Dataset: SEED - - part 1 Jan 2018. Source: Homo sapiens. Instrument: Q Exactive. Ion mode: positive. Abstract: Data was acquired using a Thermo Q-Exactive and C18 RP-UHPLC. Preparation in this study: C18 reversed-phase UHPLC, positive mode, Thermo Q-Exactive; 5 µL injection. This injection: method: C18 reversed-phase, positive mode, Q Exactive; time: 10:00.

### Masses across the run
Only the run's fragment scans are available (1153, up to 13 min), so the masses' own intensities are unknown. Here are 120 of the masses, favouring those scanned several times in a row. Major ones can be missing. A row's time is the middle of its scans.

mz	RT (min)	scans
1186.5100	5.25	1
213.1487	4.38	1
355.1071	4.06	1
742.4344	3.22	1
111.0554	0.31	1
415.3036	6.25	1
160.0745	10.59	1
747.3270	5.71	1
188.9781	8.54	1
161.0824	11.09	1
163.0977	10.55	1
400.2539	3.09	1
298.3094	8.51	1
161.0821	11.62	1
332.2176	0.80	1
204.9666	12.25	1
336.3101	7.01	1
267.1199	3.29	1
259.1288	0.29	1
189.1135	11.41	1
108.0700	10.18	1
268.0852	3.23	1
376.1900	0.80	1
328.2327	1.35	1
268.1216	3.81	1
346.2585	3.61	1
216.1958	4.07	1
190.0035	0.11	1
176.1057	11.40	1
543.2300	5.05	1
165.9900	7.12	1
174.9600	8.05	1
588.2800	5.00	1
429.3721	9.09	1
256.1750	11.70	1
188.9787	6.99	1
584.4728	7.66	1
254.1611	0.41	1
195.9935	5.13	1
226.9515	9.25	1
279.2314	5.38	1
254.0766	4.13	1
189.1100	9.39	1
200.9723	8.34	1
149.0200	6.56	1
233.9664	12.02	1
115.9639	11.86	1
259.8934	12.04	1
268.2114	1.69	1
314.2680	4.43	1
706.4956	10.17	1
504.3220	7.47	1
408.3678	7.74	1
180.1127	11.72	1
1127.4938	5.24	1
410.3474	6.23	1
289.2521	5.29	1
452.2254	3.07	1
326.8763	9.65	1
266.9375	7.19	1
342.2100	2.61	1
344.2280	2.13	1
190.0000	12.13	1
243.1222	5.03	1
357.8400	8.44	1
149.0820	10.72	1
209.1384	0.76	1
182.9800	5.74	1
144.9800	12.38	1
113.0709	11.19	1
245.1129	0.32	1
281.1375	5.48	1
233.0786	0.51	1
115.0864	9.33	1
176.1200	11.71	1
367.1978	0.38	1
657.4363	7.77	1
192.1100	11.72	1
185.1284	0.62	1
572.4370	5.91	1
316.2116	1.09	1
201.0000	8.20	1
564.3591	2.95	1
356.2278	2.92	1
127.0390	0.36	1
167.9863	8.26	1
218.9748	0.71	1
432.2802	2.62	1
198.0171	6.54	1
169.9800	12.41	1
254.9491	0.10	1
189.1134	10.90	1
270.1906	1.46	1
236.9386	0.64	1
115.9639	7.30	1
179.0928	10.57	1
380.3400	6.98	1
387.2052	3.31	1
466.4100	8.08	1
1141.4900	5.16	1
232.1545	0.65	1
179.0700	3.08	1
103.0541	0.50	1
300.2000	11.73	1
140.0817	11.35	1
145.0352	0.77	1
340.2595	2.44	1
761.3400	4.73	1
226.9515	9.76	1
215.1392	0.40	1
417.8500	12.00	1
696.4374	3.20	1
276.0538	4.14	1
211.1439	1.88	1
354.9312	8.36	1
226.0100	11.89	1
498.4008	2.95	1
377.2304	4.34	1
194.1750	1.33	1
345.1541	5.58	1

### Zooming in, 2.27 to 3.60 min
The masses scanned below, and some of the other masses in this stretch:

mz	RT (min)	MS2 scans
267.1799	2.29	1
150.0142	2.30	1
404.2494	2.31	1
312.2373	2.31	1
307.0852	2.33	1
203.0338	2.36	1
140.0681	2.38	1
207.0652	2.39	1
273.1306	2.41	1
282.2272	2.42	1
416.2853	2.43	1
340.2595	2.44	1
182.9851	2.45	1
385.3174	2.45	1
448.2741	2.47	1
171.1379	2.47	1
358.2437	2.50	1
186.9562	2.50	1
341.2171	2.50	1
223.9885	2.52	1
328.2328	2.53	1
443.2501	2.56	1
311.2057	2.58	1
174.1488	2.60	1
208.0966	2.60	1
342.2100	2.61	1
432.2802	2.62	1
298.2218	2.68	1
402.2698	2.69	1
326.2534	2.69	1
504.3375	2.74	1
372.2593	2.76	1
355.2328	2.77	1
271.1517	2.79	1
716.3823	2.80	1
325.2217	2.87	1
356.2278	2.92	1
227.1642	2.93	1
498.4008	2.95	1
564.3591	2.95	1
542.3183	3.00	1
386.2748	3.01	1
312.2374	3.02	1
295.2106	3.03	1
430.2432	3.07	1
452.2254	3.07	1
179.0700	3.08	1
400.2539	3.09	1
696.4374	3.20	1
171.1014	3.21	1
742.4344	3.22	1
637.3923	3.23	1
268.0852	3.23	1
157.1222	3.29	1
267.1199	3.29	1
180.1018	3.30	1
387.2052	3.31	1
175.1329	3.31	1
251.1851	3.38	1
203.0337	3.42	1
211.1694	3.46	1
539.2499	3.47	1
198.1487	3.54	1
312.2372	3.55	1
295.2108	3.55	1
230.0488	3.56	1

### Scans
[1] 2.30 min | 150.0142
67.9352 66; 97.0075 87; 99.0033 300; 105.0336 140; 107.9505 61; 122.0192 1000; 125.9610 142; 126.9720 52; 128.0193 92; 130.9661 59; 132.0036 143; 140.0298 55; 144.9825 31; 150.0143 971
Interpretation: Precursor loses H2O to 132.0036, CO to 122.0192. Formula: undetermined. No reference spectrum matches.

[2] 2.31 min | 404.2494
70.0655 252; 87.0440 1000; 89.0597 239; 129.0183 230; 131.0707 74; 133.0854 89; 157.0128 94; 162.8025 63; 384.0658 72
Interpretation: Tentative composition C16H38NO10+. This ion alone may not settle the call.
Peaks: 70.0655 = C4H8N+; 87.0440 = C4H7O2+; 89.0597 = C4H9O2+; 129.0183 = C5H5O4+; 131.0707 = C6H11O3+; 133.0854 = C6H13O3+; 157.0128 = C6H5O5+

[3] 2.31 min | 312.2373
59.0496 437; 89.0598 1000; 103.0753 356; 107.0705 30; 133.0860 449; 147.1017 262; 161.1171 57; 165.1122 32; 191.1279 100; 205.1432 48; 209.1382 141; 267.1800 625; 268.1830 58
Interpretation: Tentative composition C14H34NO6+. The call may need more than this one scan.
Peaks: 59.0496 = C3H7O+; 89.0598 = C4H9O2+; 103.0753 = C5H11O2+; 133.0860 = C6H13O3+; 147.1017 = C7H15O3+; 161.1171 = C8H17O3+; 209.1382 = C9H21O5+; 267.1800 = C12H27O6+ loss of C2H7N

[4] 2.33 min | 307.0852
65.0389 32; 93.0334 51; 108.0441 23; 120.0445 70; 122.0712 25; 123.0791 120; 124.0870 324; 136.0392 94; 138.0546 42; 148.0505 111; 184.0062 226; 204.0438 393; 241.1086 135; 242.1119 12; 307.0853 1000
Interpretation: [M+H]+ of C13H14N4O3S, probably Cc1cc(C)nc(NS(=O)(=O)c2ccc(NC=O)cc2)n1. Class: Benzene and substituted derivatives.
Peaks: 65.0389 = C5H5+; 93.0334 = C6H5O+; 108.0441 = C6H6NO+; 120.0445 = C7H6NO+ from *c1ccc(NC=O)cc1; 122.0712 = C6H8N3+ from *Nc1nc(C)cc(C)n1; 123.0791 = C6H9N3+•; 124.0870 = C6H10N3+ from *Nc1nc(C)cc(C)n1; 136.0392 = C7H6NO2+; 138.0546 = C7H8NO2+; 148.0505 = C7H6N3O+; 184.0062 = C7H6NO3S+ from *S(=O)(=O)c1ccc(NC=O)cc1; 204.0438 = C6H10N3O3S+; 241.1086 = C13H13N4O+ loss of H2O2S; 307.0853 = C13H15N4O3S+ (precursor)
Ranked candidates for C13H14N4O3S [M+H]+: 73% Cc1cc(C)nc(NS(=O)(=O)c2ccc(NC=O)cc2)n1; 27% something else

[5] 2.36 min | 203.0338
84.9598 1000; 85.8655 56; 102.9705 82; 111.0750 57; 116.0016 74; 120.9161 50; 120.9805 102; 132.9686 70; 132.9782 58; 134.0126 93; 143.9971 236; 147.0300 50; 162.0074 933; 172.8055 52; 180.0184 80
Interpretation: Reads as calcium adduct ion (CaC5H11N2O4+).

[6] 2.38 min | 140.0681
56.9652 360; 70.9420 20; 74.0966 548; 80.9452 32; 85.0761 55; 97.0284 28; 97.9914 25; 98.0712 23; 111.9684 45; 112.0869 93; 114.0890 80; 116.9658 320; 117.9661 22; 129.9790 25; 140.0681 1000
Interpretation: The ion is C5H11NNaO2+. This ion alone may not settle the call. Some main peaks are unassigned, so the spectrum may be mixed.

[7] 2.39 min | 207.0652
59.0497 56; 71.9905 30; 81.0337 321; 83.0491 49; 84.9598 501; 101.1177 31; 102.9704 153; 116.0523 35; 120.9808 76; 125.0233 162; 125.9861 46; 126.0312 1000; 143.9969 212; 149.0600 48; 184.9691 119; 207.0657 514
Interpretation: Likely formula C11H10O4 ([M+H]+, ion C11H11O4+).
Peaks: 59.0497 = C3H7O+; 81.0337 = C5H5O+; 83.0491 = C5H7O+; 125.0233 = C6H5O3+ loss of C5H6O; 126.0312 = C6H6O3+•; 149.0600 = C9H9O2+ loss of C2H2O2; 207.0657 = C11H11O4+ (precursor)
Ranked candidates for C11H10O4 [M+H]+: 15% O=c1cc(CCc2ccco2)occ1O (in silico); 85% something else

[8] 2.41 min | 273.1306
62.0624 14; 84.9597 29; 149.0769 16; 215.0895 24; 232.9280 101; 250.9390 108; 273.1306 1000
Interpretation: Likely inorganic or metal-containing ion.

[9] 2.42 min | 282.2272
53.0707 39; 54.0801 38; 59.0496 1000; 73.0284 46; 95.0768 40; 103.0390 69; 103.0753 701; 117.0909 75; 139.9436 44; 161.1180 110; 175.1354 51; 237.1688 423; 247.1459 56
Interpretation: Tentative composition C13H32NO5+. Class: Organooxygen compounds.
Peaks: 59.0496 = C3H7O+; 73.0284 = C3H5O2+; 103.0390 = C4H7O3+; 103.0753 = C5H11O2+; 117.0909 = C6H13O2+; 237.1688 = C11H25O5+ loss of C2H7N

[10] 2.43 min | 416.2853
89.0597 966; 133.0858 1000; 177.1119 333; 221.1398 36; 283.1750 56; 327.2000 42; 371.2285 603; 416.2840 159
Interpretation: Likely formula C18H38O9 ([M+NH4]+, ion C18H42NO9+).
Peaks: 89.0597 = C4H9O2+; 133.0858 = C6H13O3+; 177.1119 = C8H17O4+; 283.1750 = C12H27O7+; 327.2000 = C14H31O8+ loss of C4H11NO; 371.2285 = C16H35O9+ loss of C2H7N; 416.2840 = C18H42NO9+ (precursor)
Ranked candidates for C18H38O9 [M+NH4]+: 41% 3,6,9,12,15,18,21,24-octaoxahexacosan-1-ol, CCOCCOCCOCCOCCOCCOCCOCCOCCO; 59% something else

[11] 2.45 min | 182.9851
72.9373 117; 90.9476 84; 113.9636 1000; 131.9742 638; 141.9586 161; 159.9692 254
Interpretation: Likely inorganic or metal-containing ion.

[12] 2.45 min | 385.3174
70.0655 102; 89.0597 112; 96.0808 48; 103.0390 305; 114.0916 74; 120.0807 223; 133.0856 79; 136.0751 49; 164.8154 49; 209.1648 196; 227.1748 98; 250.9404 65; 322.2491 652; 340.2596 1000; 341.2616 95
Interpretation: Precursor loses C2H7N to 340.2596. Formula candidates: C20H41N4O3+, score 0.71. If right, neutral C20H40N4O3, [M+H]+. Assuming C20H41N4O3+: assigned product ions: 340.2596 C18H34N3O3+, 322.2491 C18H32N3O2+, 227.1748 C12H23N2O2+, 209.1648 C12H21N2O+, 136.0751 C8H10NO+, 120.0807 C8H10N+, 114.0916 C6H12NO+, 103.0390 C4H7O3+, 96.0808 C6H10N+, 70.0655 C4H8N+. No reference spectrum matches.

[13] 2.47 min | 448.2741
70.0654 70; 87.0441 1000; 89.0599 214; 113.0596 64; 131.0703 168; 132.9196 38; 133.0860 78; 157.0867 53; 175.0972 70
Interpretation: Tentative composition C18H42NO11+.
Peaks: 87.0441 = C4H7O2+; 89.0599 = C4H9O2+; 113.0596 = C6H9O2+; 131.0703 = C6H11O3+; 133.0860 = C6H13O3+; 157.0867 = C8H13O3+; 175.0972 = C8H15O4+

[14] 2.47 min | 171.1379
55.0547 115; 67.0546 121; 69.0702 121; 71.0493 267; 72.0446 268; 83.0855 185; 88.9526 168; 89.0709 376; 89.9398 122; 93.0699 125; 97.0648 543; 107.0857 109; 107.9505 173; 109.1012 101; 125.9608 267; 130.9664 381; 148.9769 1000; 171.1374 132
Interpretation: The ion is C10H19O2+. Some main peaks are unassigned, so the spectrum may be mixed.

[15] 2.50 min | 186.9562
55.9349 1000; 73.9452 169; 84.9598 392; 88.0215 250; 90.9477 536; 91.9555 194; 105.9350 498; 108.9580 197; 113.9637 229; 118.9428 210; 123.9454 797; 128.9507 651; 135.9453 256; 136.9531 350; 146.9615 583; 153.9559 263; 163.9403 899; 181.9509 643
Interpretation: Likely inorganic or metal-containing ion.

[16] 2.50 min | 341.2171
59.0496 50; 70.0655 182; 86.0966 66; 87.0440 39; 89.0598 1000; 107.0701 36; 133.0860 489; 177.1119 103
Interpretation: Small ions: 133.0860 C6H13O3+, 89.0598 C4H9O2+, 86.0966 C5H12N+, 70.0655 C4H8N+, 59.0496 C3H7O+. Formula candidates: C16H29N4O4+, score 0.09. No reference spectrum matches.

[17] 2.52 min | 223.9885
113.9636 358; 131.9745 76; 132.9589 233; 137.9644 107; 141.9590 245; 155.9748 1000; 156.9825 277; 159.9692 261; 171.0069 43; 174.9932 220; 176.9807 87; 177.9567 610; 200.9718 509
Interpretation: Likely inorganic or metal-containing ion.

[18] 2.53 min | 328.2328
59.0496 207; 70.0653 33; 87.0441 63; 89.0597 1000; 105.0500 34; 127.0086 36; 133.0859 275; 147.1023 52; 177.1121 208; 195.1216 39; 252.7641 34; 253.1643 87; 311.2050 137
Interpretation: Tentatively COCCOCCOCCOCCOCCOCCOC (C14H30O7, [M+NH4]+). Class: Organooxygen compounds.
Peaks: 59.0496 = C3H7O+; 87.0441 = C4H7O2+; 89.0597 = C4H9O2+; 133.0859 = C6H13O3+; 147.1023 = C7H15O3+; 177.1121 = C8H17O4+; 253.1643 = C11H25O6+ loss of C3H9NO
Ranked candidates for C14H30O7 [M+NH4]+: 58% COCCOCCOCCOCCOCCOCCOC; 42% something else

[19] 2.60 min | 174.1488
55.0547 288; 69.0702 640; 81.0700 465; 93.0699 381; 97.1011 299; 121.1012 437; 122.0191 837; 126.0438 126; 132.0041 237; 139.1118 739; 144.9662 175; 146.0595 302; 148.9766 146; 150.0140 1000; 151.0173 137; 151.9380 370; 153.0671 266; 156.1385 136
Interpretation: The ion is C9H20NO2+.
Peaks: 55.0547 = C4H7+; 69.0702 = C5H9+; 81.0700 = C6H9+; 93.0699 = C7H9+; 97.1011 = C7H13+ loss of C2H7NO2; 121.1012 = C9H13+ loss of 2 H2O + NH3; 139.1118 = C9H15O+ loss of H2O + NH3; 156.1385 = C9H18NO+ loss of H2O
Ranked candidates: 7% -Nonanolactone, CCCCCC1CCC(=O)O1 as [M+NH4]+; 5% 9-aminononanoic acid, NCCCCCCCCC(=O)O as [M+H]+; 4% 3-Methyl-4-octanolide, CCCCC1OC(=O)CC1C as [M+NH4]+; 84% something else

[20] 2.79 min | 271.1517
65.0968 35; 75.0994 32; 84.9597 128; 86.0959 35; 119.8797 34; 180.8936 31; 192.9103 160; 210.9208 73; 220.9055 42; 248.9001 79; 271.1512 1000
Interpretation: Likely inorganic or metal-containing ion. This scan alone may not settle the call.

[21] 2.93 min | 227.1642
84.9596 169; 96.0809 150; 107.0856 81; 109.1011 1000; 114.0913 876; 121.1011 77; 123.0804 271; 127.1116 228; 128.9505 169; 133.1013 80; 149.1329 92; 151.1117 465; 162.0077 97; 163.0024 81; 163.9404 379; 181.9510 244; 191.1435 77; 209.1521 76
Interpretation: Likely formula C13H22O3 ([M+H]+, ion C13H23O3+). Some main peaks are unassigned, so the spectrum may be mixed.

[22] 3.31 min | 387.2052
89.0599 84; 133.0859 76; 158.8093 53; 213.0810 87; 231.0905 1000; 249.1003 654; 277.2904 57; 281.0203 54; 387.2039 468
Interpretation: Small ions: 133.0859 C6H13O3+, 89.0599 C4H9O2+. Formula: undetermined. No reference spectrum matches.

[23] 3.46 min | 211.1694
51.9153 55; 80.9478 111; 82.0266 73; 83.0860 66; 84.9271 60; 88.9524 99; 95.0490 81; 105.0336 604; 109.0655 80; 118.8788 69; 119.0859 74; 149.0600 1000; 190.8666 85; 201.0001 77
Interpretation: The ion is C13H23O2+. This scan alone may not settle the call. Some main peaks are unassigned, so the spectrum may be mixed.

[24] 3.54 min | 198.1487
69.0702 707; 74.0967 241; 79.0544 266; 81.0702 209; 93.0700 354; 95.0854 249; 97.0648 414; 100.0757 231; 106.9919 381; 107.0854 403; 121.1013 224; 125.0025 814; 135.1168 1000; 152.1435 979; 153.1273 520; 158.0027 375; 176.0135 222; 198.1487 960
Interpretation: Tentative composition C11H20NO2+.
Peaks: 69.0702 = C5H9+; 74.0967 = C4H12N+; 79.0544 = C6H7+; 81.0702 = C6H9+; 93.0700 = C7H9+; 95.0854 = C7H11+; 97.0648 = C6H9O+; 100.0757 = C5H10NO+ loss of C6H10O; 107.0854 = C8H11+ loss of C3H9NO2; 121.1013 = C9H13+ loss of C2H7NO2; 135.1168 = C10H15+ loss of CH5NO2; 152.1435 = C10H18N+ loss of CH2O2; 153.1273 = C10H17O+ loss of CH3NO; 198.1487 = C11H20NO2+ (precursor)

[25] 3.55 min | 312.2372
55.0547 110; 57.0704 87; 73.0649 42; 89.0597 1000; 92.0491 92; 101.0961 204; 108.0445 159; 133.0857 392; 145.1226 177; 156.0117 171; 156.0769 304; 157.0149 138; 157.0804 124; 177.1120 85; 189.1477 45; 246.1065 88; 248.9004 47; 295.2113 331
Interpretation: Tentatively 2-[2-[2-[2-(2-butoxyethoxy)ethoxy]ethoxy]ethoxy]ethanol, CCCCOCCOCCOCCOCCOCCO (C14H30O6, [M+NH4]+). Class: Organooxygen compounds. This scan alone may not settle the call.
Peaks: 55.0547 = C4H7+; 57.0704 = C4H9+; 73.0649 = C4H9O+; 89.0597 = C4H9O2+; 101.0961 = C6H13O+; 133.0857 = C6H13O3+; 145.1226 = C8H17O2+; 295.2113 = C14H31O6+ loss of NH3
Ranked candidates for C14H30O6 [M+NH4]+: 63% 2-[2-[2-[2-(2-butoxyethoxy)ethoxy]ethoxy]ethoxy]ethanol, CCCCOCCOCCOCCOCCOCCO; 37% something else

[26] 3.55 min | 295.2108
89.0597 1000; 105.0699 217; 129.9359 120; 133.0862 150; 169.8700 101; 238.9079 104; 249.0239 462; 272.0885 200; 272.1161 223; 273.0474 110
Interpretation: Elutes with scan 25, and together they fit one molecule, C14H30O6, as [M+NH4]+ there and [M+H]+ here. The ion is then C14H31O6+.
Peaks: 89.0597 = C4H9O2+; 105.0699 = C8H9+; 133.0862 = C6H13O3+
Ranked candidates for C14H30O6 [M+H]+: 27% 2-[2-[2-[2-(2-butoxyethoxy)ethoxy]ethoxy]ethoxy]ethanol, CCCCOCCOCCOCCOCCOCCO; 73% something else

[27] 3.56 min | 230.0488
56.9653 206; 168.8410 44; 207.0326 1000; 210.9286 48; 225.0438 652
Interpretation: Likely siloxane background ion.

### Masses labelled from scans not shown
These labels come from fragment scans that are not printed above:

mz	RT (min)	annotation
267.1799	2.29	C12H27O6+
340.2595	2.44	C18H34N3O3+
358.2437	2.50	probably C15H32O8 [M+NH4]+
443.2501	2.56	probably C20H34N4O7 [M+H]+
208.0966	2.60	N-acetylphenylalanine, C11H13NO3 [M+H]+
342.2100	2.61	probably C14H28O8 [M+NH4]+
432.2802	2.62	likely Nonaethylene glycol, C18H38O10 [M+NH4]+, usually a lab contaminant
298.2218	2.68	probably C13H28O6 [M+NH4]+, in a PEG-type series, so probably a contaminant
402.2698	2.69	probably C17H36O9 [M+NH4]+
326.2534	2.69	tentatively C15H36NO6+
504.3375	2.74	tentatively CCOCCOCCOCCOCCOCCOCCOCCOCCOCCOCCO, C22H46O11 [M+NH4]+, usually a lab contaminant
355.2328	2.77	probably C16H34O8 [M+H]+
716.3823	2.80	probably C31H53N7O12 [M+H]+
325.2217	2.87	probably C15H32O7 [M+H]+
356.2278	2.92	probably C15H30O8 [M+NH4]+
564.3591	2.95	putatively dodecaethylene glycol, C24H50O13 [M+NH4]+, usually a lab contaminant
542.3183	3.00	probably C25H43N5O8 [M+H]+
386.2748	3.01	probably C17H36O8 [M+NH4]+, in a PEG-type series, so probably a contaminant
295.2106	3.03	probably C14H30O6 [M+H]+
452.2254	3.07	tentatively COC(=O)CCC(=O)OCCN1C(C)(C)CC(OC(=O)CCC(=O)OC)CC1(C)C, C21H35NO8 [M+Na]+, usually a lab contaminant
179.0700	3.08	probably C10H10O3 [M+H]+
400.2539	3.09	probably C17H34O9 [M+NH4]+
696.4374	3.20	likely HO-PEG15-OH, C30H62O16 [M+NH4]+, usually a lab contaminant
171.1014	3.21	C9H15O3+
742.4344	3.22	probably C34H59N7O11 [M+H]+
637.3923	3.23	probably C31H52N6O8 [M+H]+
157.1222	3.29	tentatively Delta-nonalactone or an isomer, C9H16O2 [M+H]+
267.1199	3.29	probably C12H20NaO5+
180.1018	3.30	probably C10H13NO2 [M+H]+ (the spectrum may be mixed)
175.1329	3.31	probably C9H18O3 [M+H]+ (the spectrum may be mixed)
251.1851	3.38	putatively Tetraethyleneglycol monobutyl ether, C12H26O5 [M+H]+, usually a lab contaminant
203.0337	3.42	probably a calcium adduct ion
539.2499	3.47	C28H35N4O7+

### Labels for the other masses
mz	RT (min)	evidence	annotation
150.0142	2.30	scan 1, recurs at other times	not assigned (perhaps background, or a peak's tail)
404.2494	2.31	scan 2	tentatively C16H38NO10+
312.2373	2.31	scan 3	tentatively C14H34NO6+
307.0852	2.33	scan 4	likely Cc1cc(C)nc(NS(=O)(=O)c2ccc(NC=O)cc2)n1, C13H14N4O3S [M+H]+
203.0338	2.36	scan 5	probably a calcium adduct ion
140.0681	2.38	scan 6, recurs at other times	probably C5H11NNaO2+ (the spectrum may be mixed) (perhaps background, or a peak's tail)
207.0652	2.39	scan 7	probably C11H10O4 [M+H]+
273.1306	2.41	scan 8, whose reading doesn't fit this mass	not assigned
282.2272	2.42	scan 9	tentatively C13H32NO5+
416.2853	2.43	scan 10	probably C18H38O9 [M+NH4]+
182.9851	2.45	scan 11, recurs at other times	probably an inorganic or metal-containing ion (perhaps background, or a peak's tail)
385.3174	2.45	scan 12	not assigned
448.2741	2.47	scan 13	tentatively C18H42NO11+
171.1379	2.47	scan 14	probably C10H19O2+ (the spectrum may be mixed)
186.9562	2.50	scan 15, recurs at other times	probably an inorganic or metal-containing ion (perhaps background, or a peak's tail)
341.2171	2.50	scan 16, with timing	probably [M+H]+ of the molecule that gives 358.2437 (C15H32O8)
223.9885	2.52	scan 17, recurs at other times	probably an inorganic or metal-containing ion (perhaps background, or a peak's tail)
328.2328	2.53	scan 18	tentatively COCCOCCOCCOCCOCCOCCOC, C14H30O7 [M+NH4]+, usually a lab contaminant
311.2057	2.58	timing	probably [M+H]+ of the molecule that gives 328.2328 (tentatively COCCOCCOCCOCCOCCOCCOC), usually a lab contaminant
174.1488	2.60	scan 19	C9H20NO2+
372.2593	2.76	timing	probably [M+NH4]+ of the molecule that gives 355.2328 (C16H34O8)
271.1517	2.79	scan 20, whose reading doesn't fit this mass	not assigned
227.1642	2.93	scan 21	probably C13H22O3 [M+H]+ (the spectrum may be mixed)
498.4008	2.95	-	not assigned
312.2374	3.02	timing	probably [M+NH4]+ of the molecule that gives 295.2106 (C14H30O6)
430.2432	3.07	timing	probably [M+H]+ of the molecule that gives 452.2254 (C21H35NO8), usually a lab contaminant
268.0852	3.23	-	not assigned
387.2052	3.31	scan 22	not assigned
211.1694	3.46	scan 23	probably C13H23O2+ (the spectrum may be mixed)
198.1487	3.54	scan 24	tentatively C11H20NO2+
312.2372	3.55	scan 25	tentatively 2-[2-[2-[2-(2-butoxyethoxy)ethoxy]ethoxy]ethoxy]ethanol, C14H30O6 [M+NH4]+, usually a lab contaminant
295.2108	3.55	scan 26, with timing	probably [M+H]+ of the molecule that gives 312.2372 (C14H30O6), usually a lab contaminant
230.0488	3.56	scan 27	probably a siloxane background ion

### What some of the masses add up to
- At 2.50 min, 2 masses probably come from one molecule, C15H32O8: 358.2437 [M+NH4]+ and 341.2171 [M+H]+.
- At 2.53 min, 2 masses probably come from one molecule, tentatively COCCOCCOCCOCCOCCOCCOC (C14H30O7), usually a lab contaminant: 328.2328 [M+NH4]+ and 311.2057 [M+H]+.
- At 2.77 min, 2 masses probably come from one molecule, C16H34O8: 355.2328 [M+H]+ and 372.2593 [M+NH4]+.
- At 3.03 min, 2 masses probably come from one molecule, C14H30O6: 295.2106 [M+H]+ and 312.2374 [M+NH4]+.
- At 3.07 min, 2 masses probably come from one molecule, tentatively COC(=O)CCC(=O)OCCN1C(C)(C)CC(OC(=O)CCC(=O)OC)CC1(C)C (C21H35NO8), usually a lab contaminant: 452.2254 [M+Na]+ and 430.2432 [M+H]+.
- At 3.55 min, 2 masses probably come from one molecule, tentatively 2-[2-[2-[2-(2-butoxyethoxy)ethoxy]ethoxy]ethoxy]ethanol (C14H30O6), usually a lab contaminant: 312.2372 [M+NH4]+ and 295.2108 [M+H]+.